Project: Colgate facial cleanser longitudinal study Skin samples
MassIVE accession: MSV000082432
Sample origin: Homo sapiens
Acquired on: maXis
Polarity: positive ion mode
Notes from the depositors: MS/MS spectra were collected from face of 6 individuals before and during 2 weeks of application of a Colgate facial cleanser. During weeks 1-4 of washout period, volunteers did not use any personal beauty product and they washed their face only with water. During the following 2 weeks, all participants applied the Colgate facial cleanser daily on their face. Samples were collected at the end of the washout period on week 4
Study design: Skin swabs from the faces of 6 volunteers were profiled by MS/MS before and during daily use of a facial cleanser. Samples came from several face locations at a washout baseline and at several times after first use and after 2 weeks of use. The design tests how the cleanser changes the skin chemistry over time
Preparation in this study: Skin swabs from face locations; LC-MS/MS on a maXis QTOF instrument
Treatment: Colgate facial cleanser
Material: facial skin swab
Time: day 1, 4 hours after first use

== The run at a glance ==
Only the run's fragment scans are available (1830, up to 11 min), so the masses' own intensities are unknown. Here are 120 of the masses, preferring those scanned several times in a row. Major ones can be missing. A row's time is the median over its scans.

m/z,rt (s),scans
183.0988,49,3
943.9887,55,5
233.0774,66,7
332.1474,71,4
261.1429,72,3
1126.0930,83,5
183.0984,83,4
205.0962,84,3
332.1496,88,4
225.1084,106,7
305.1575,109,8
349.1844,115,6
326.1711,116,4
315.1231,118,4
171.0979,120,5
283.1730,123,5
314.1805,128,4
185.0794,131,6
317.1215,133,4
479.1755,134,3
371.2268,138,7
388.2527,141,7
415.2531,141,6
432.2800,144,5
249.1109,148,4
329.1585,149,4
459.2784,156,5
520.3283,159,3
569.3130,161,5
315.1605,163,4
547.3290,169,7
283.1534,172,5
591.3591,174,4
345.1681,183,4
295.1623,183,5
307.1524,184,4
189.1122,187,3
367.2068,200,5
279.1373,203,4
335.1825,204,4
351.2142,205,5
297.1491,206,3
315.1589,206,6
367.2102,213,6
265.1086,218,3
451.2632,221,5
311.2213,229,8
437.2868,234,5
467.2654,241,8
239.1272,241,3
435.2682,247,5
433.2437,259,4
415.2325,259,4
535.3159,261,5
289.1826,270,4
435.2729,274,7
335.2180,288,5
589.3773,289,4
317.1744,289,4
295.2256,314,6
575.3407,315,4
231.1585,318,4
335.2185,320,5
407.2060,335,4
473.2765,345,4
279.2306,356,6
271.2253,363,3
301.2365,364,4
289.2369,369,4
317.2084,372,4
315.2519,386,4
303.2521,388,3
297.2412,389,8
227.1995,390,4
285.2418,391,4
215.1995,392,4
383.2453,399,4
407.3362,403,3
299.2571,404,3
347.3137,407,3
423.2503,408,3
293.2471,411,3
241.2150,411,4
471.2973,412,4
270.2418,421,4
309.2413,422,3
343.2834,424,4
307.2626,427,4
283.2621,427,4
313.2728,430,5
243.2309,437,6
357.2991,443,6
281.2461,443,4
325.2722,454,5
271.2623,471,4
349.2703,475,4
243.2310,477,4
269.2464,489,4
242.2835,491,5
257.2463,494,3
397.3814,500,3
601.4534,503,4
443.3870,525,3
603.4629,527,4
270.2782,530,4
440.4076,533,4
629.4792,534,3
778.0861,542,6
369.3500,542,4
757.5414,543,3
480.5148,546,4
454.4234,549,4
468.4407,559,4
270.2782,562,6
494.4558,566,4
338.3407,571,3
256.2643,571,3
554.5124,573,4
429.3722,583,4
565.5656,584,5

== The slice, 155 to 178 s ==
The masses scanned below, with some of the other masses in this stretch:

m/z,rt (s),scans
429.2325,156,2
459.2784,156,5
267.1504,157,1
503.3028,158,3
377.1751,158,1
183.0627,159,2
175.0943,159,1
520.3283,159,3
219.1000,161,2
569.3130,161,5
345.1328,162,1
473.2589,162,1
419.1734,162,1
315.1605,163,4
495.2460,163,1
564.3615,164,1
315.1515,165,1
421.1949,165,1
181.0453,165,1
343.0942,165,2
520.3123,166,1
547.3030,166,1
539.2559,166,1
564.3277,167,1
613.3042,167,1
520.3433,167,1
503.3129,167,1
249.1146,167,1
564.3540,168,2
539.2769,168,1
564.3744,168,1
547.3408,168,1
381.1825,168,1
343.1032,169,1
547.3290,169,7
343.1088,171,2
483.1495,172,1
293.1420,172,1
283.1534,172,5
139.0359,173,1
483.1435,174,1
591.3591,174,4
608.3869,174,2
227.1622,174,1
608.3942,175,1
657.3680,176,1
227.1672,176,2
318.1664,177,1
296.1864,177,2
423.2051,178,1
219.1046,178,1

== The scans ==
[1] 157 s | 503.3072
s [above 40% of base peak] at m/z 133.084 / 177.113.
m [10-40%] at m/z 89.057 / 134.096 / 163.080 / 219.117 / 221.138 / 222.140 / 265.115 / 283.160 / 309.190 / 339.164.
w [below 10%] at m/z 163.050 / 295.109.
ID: Composition C22H47O12+; not identified further.

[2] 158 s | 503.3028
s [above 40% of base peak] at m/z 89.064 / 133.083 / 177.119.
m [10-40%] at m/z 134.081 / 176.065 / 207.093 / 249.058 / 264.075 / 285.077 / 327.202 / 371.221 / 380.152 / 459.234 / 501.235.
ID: Composition C22H47O12+; not identified further. This scan alone may not settle the call. Some main peaks are unassigned, so the spectrum may be mixed.

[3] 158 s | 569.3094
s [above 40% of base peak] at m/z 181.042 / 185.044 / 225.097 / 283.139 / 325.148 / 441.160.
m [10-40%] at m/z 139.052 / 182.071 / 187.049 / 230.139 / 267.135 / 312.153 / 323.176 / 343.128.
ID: Ion formula probably C24H50NaO13+. This ion alone may not settle the call.

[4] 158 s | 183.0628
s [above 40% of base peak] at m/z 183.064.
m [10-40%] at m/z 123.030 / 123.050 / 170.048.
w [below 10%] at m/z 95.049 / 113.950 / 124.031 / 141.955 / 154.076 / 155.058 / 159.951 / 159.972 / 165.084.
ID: Likely inorganic or metal-containing ion. This scan alone may not settle the call.

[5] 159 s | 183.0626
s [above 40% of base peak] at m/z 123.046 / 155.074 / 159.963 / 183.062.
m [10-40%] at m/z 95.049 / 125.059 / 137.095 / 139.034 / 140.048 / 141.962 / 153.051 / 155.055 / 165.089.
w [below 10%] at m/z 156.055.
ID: Composition C7H12NaO4+; not identified further. This ion alone may not settle the call. Some main peaks are unassigned, so the spectrum may be mixed.

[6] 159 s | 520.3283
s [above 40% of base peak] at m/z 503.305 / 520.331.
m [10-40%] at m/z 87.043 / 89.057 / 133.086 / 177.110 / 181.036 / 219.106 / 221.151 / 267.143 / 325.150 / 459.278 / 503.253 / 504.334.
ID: Ion formula probably C22H50NO12+. This scan alone may not settle the call.

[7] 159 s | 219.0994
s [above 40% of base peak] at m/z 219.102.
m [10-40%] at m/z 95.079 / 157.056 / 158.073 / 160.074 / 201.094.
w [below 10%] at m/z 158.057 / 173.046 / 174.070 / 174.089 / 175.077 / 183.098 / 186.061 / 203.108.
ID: Composition C13H15O3+; not identified further. This scan alone may not settle the call.

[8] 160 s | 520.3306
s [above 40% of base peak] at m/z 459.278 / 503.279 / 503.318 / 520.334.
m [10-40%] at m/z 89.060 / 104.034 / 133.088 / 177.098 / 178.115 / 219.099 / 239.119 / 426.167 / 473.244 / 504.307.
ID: Ion formula probably C22H50NO12+. This scan alone may not settle the call.

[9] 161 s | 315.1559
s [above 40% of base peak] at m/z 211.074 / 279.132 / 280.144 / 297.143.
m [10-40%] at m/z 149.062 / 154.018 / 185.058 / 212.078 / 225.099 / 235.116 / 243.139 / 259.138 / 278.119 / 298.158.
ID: Composition C19H23O4+; not identified further. This scan alone may not settle the call. Some main peaks are unassigned, so the spectrum may be mixed.

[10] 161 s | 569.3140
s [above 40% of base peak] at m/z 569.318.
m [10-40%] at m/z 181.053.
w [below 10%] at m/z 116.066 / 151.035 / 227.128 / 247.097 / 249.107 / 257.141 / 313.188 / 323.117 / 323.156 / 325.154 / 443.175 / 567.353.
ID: Ion formula probably C24H50NaO13+. This ion alone may not settle the call.

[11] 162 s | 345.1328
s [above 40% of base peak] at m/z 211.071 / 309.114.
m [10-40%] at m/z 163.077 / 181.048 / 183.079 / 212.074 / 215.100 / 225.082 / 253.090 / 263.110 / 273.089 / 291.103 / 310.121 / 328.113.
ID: Composition C19H21O6+; not identified further. This scan alone may not settle the call. Some main peaks are unassigned, so the spectrum may be mixed.

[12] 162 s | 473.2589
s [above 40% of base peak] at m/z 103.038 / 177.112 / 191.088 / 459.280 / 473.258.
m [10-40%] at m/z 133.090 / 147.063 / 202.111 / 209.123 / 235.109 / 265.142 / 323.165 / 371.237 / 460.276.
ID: Ion formula probably C20H41O12+. This scan alone may not settle the call. Some main peaks are unassigned, so the spectrum may be mixed.

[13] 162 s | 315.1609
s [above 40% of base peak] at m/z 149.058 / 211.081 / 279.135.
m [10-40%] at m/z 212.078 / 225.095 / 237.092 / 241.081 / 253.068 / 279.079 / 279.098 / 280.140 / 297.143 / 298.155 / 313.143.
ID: Composition C19H23O4+; not identified further. This scan alone may not settle the call. Some main peaks are unassigned, so the spectrum may be mixed.

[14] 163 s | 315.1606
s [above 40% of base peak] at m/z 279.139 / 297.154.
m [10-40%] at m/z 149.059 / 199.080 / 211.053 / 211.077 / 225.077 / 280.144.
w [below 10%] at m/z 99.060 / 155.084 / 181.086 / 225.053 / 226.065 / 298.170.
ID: Likely formula C19H22O4 ([M+H]+, ion C19H23O4+). This scan alone may not settle the call.
Fragment ions: m/z 149.059 C9H9O2+ | m/z 155.084 C12H11+ | m/z 181.086 C10H13O3+ | m/z 211.077 C14H11O2+ | m/z 279.139 C19H19O2+

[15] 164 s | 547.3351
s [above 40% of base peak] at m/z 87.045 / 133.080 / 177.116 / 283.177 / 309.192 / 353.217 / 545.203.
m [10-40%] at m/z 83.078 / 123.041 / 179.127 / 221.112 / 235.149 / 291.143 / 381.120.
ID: Composition C24H51O13+; not identified further. This scan alone may not settle the call. Some main peaks are unassigned, so the spectrum may be mixed.

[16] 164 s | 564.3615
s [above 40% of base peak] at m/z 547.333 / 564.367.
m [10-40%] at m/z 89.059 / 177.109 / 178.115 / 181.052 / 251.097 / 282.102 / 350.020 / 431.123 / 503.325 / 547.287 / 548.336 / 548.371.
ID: Mass differences fit NH3 to 547.333. Fragments with one fitting formula: 89.059 C4H9O2+. Possible markers: 89.059 (polyethylene glycol unit).

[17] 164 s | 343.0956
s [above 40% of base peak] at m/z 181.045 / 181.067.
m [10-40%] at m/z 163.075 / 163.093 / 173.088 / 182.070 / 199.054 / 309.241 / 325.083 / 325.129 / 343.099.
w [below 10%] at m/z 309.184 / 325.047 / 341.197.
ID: Mass differences fit C6H10O5 to 181.045.

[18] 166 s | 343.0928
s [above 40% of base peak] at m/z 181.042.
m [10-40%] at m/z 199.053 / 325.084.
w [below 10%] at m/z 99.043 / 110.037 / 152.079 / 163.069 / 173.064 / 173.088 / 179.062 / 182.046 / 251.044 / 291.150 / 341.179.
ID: Mass differences fit H2O to 325.084, C6H10O5 to 181.042.

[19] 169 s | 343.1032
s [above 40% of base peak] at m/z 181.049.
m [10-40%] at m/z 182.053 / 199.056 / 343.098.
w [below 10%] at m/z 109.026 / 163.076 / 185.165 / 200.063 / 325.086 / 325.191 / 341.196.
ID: Ion formula probably C15H19O9+. This scan alone may not settle the call.
Fragment ions: m/z 163.076 C10H11O2+ | m/z 181.049 C9H9O4+ | m/z 343.098 C15H19O9+ precursor

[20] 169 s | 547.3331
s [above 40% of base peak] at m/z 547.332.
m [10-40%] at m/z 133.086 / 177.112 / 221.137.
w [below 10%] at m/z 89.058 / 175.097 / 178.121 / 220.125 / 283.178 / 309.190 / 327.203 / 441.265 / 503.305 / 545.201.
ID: [M+H]+ of C24H50O13; best candidate, uncertain: dodecaethylene glycol, OCCOCCOCCOCCOCCOCCOCCOCCOCCOCCOCCOCCO. Class: Organooxygen compounds.
Structure candidates for C24H50O13 [M+H]+, most likely first: dodecaethylene glycol, OCCOCCOCCOCCOCCOCCOCCOCCOCCOCCOCCOCCO 52% | OCCOCCOCCOCCOCCOCCCCOCCOCCOCCOCCOCCOO 13% | COC(COCCOCCOCCOCCOCCOCCOCCOCCOCCOCCO)OC 4% | not listed 31%
Fragment ions: m/z 89.058 C4H9O2+ | m/z 133.086 C6H13O3+ | m/z 175.097 C8H15O4+ | m/z 177.112 C8H17O4+ | m/z 221.137 C10H21O5+ | m/z 309.190 C14H29O7+ | m/z 327.203 C14H31O8+ | m/z 441.265 C20H41O10+ | m/z 503.305 C22H47O12+ | m/z 547.332 C24H51O13+ precursor

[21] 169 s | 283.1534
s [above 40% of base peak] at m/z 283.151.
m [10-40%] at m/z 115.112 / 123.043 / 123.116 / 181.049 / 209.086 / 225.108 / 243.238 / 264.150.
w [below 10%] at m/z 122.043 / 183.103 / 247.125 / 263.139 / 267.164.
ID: Ion formula probably C15H23O5+.

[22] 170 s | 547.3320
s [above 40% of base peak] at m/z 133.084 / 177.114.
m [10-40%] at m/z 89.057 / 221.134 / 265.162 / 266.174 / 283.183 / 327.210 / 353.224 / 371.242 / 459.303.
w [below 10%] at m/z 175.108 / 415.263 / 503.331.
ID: Composition C24H51O13+; not identified further. This scan alone may not settle the call.

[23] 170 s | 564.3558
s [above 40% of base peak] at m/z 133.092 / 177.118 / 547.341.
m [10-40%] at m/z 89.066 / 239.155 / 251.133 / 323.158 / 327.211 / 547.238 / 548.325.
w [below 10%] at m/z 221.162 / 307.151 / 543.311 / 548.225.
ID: Comes out with scan 20, and together they fit one molecule, C24H50O13, as [M+H]+ there and [M+NH4]+ here. So this ion is probably C24H54NO13+.

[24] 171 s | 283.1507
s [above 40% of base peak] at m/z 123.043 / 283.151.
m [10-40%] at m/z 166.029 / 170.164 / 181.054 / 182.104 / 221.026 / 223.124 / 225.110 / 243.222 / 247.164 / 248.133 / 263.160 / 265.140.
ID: Mass differences fit H2O to 265.140. Fragments with one fitting formula: 170.164 C9H20N3+.

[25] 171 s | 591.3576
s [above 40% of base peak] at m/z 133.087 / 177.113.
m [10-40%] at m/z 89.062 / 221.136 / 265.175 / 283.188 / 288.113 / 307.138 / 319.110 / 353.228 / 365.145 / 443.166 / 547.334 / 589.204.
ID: Likely HO-PEG13-OH, OCCOCCOCCOCCOCCOCCOCCOCCOCCOCCOCCOCCOCCO (C26H54O14, [M+H]+). Class: Organooxygen compounds.
Structure candidates for C26H54O14 [M+H]+, most likely first: HO-PEG13-OH, OCCOCCOCCOCCOCCOCCOCCOCCOCCOCCOCCOCCOCCO 83% | not listed 17%
Fragment ions: m/z 133.087 C6H13O3+ (piece *CCOCCOCCO) | m/z 177.113 C8H17O4+ (piece *CCOCCOCCOCCO) | m/z 221.136 C10H21O5+ (piece *CCOCCOCCOCCOCCO) | m/z 283.188 C16H27O4+ | m/z 307.138 C13H23O8+ | m/z 547.334 C24H51O13+

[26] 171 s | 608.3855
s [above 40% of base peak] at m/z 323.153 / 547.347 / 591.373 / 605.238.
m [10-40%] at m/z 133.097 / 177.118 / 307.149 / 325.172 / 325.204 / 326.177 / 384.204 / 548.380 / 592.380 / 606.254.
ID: Appears at about the same time as scan 25, and the two masses fit one molecule, C26H54O14, as [M+H]+ there and [M+NH4]+ here. That would make the ion C26H58NO14+.

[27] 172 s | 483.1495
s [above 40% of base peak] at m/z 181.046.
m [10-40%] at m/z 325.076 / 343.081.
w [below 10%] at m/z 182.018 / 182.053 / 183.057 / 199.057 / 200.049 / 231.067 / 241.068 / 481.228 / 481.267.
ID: Composition C22H27O12+; not identified further. This scan alone may not settle the call. Some main peaks are unassigned, so the spectrum may be mixed.

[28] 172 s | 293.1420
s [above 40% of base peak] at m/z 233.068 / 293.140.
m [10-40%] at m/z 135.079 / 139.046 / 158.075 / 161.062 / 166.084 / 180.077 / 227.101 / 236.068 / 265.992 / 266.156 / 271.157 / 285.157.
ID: Unknown.

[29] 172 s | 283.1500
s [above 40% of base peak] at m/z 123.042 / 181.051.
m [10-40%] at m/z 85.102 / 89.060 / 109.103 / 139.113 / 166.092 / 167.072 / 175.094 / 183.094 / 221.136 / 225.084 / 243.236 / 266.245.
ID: Fragments with one fitting formula: 89.060 C4H9O2+, 85.102 C6H13+. Possible markers: 89.060 (polyethylene glycol unit).

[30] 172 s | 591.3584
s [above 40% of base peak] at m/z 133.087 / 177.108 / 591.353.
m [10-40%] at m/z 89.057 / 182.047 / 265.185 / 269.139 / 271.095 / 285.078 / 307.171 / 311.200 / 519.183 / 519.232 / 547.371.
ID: Ion formula probably C26H55O14+. This scan alone may not settle the call.

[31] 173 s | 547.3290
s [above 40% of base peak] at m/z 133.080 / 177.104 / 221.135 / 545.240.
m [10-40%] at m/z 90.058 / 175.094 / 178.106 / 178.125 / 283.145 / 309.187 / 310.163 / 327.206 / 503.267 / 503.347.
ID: Ion formula probably C24H51O13+. This scan alone may not settle the call.

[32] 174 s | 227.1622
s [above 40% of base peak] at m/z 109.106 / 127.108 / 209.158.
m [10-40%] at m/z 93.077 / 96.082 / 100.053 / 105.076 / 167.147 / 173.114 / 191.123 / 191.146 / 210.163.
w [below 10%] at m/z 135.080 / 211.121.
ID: Unknown.

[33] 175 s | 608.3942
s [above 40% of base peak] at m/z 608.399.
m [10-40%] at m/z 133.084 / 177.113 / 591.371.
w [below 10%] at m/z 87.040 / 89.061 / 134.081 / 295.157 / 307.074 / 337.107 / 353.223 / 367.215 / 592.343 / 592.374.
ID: Mass differences fit NH3 to 591.371. Fragments with one fitting formula: 134.081 C5H12NO3+.

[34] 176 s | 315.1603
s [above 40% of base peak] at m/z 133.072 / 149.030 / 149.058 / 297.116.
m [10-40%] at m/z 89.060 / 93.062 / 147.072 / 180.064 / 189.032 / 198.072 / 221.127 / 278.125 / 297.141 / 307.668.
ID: Ion formula probably C19H23O4+. This scan alone may not settle the call. Some main peaks are unassigned, so the spectrum may be mixed.

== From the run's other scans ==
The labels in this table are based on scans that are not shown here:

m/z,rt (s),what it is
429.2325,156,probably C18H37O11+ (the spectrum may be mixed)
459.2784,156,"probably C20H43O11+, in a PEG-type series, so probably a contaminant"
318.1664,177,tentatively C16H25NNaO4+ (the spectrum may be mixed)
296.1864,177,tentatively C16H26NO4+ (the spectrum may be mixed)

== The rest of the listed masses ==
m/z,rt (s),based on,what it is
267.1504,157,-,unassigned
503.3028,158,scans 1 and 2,"probably C22H47O12+, in a PEG-type series, so probably a contaminant"
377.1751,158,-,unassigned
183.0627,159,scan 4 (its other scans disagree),probably an inorganic or metal-containing ion
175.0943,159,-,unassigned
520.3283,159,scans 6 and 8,tentatively C22H50NO12+
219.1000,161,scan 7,probably C13H15O3+
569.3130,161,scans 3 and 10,"tentatively C24H50NaO13+, in a PEG-type series, so probably a contaminant"
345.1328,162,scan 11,probably C19H21O6+ (the spectrum may be mixed)
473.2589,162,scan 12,tentatively C20H41O12+ (the spectrum may be mixed)
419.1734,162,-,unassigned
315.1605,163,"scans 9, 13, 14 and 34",probably C19H22O4 [M+H]+
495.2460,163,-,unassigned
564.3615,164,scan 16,unassigned
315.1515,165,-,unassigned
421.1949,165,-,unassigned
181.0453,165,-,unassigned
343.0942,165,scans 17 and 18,unassigned
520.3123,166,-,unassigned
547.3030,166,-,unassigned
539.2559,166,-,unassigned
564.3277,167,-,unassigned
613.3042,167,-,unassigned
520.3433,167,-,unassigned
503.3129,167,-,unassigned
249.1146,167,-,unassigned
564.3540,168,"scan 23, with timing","probably [M+NH4]+ of the molecule that gives 547.3290 (tentatively dodecaethylene glycol), usually a lab contaminant"
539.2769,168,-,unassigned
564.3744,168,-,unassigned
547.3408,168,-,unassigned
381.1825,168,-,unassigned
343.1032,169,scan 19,tentatively C15H19O9+
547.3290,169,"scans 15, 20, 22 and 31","tentatively dodecaethylene glycol, C24H50O13 [M+H]+, usually a lab contaminant"
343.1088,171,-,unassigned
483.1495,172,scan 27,probably C22H27O12+ (the spectrum may be mixed)
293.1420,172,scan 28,unassigned
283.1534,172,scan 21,tentatively C15H23O5+
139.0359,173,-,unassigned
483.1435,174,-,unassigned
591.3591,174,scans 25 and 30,"likely HO-PEG13-OH, C26H54O14 [M+H]+, usually a lab contaminant"
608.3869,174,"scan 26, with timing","probably [M+NH4]+ of the molecule that gives 591.3591 (likely HO-PEG13-OH), usually a lab contaminant"
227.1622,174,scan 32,unassigned
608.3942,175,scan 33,unassigned
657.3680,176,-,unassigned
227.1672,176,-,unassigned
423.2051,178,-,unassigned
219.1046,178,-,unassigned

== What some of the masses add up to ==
- At 169 s, 2 masses probably come from one molecule, tentatively dodecaethylene glycol (C24H50O13), usually a lab contaminant: 547.3290 [M+H]+ and 564.3540 [M+NH4]+.
- At 174 s, 2 masses probably come from one molecule, likely HO-PEG13-OH (C26H54O14), usually a lab contaminant: 591.3591 [M+H]+ and 608.3869 [M+NH4]+.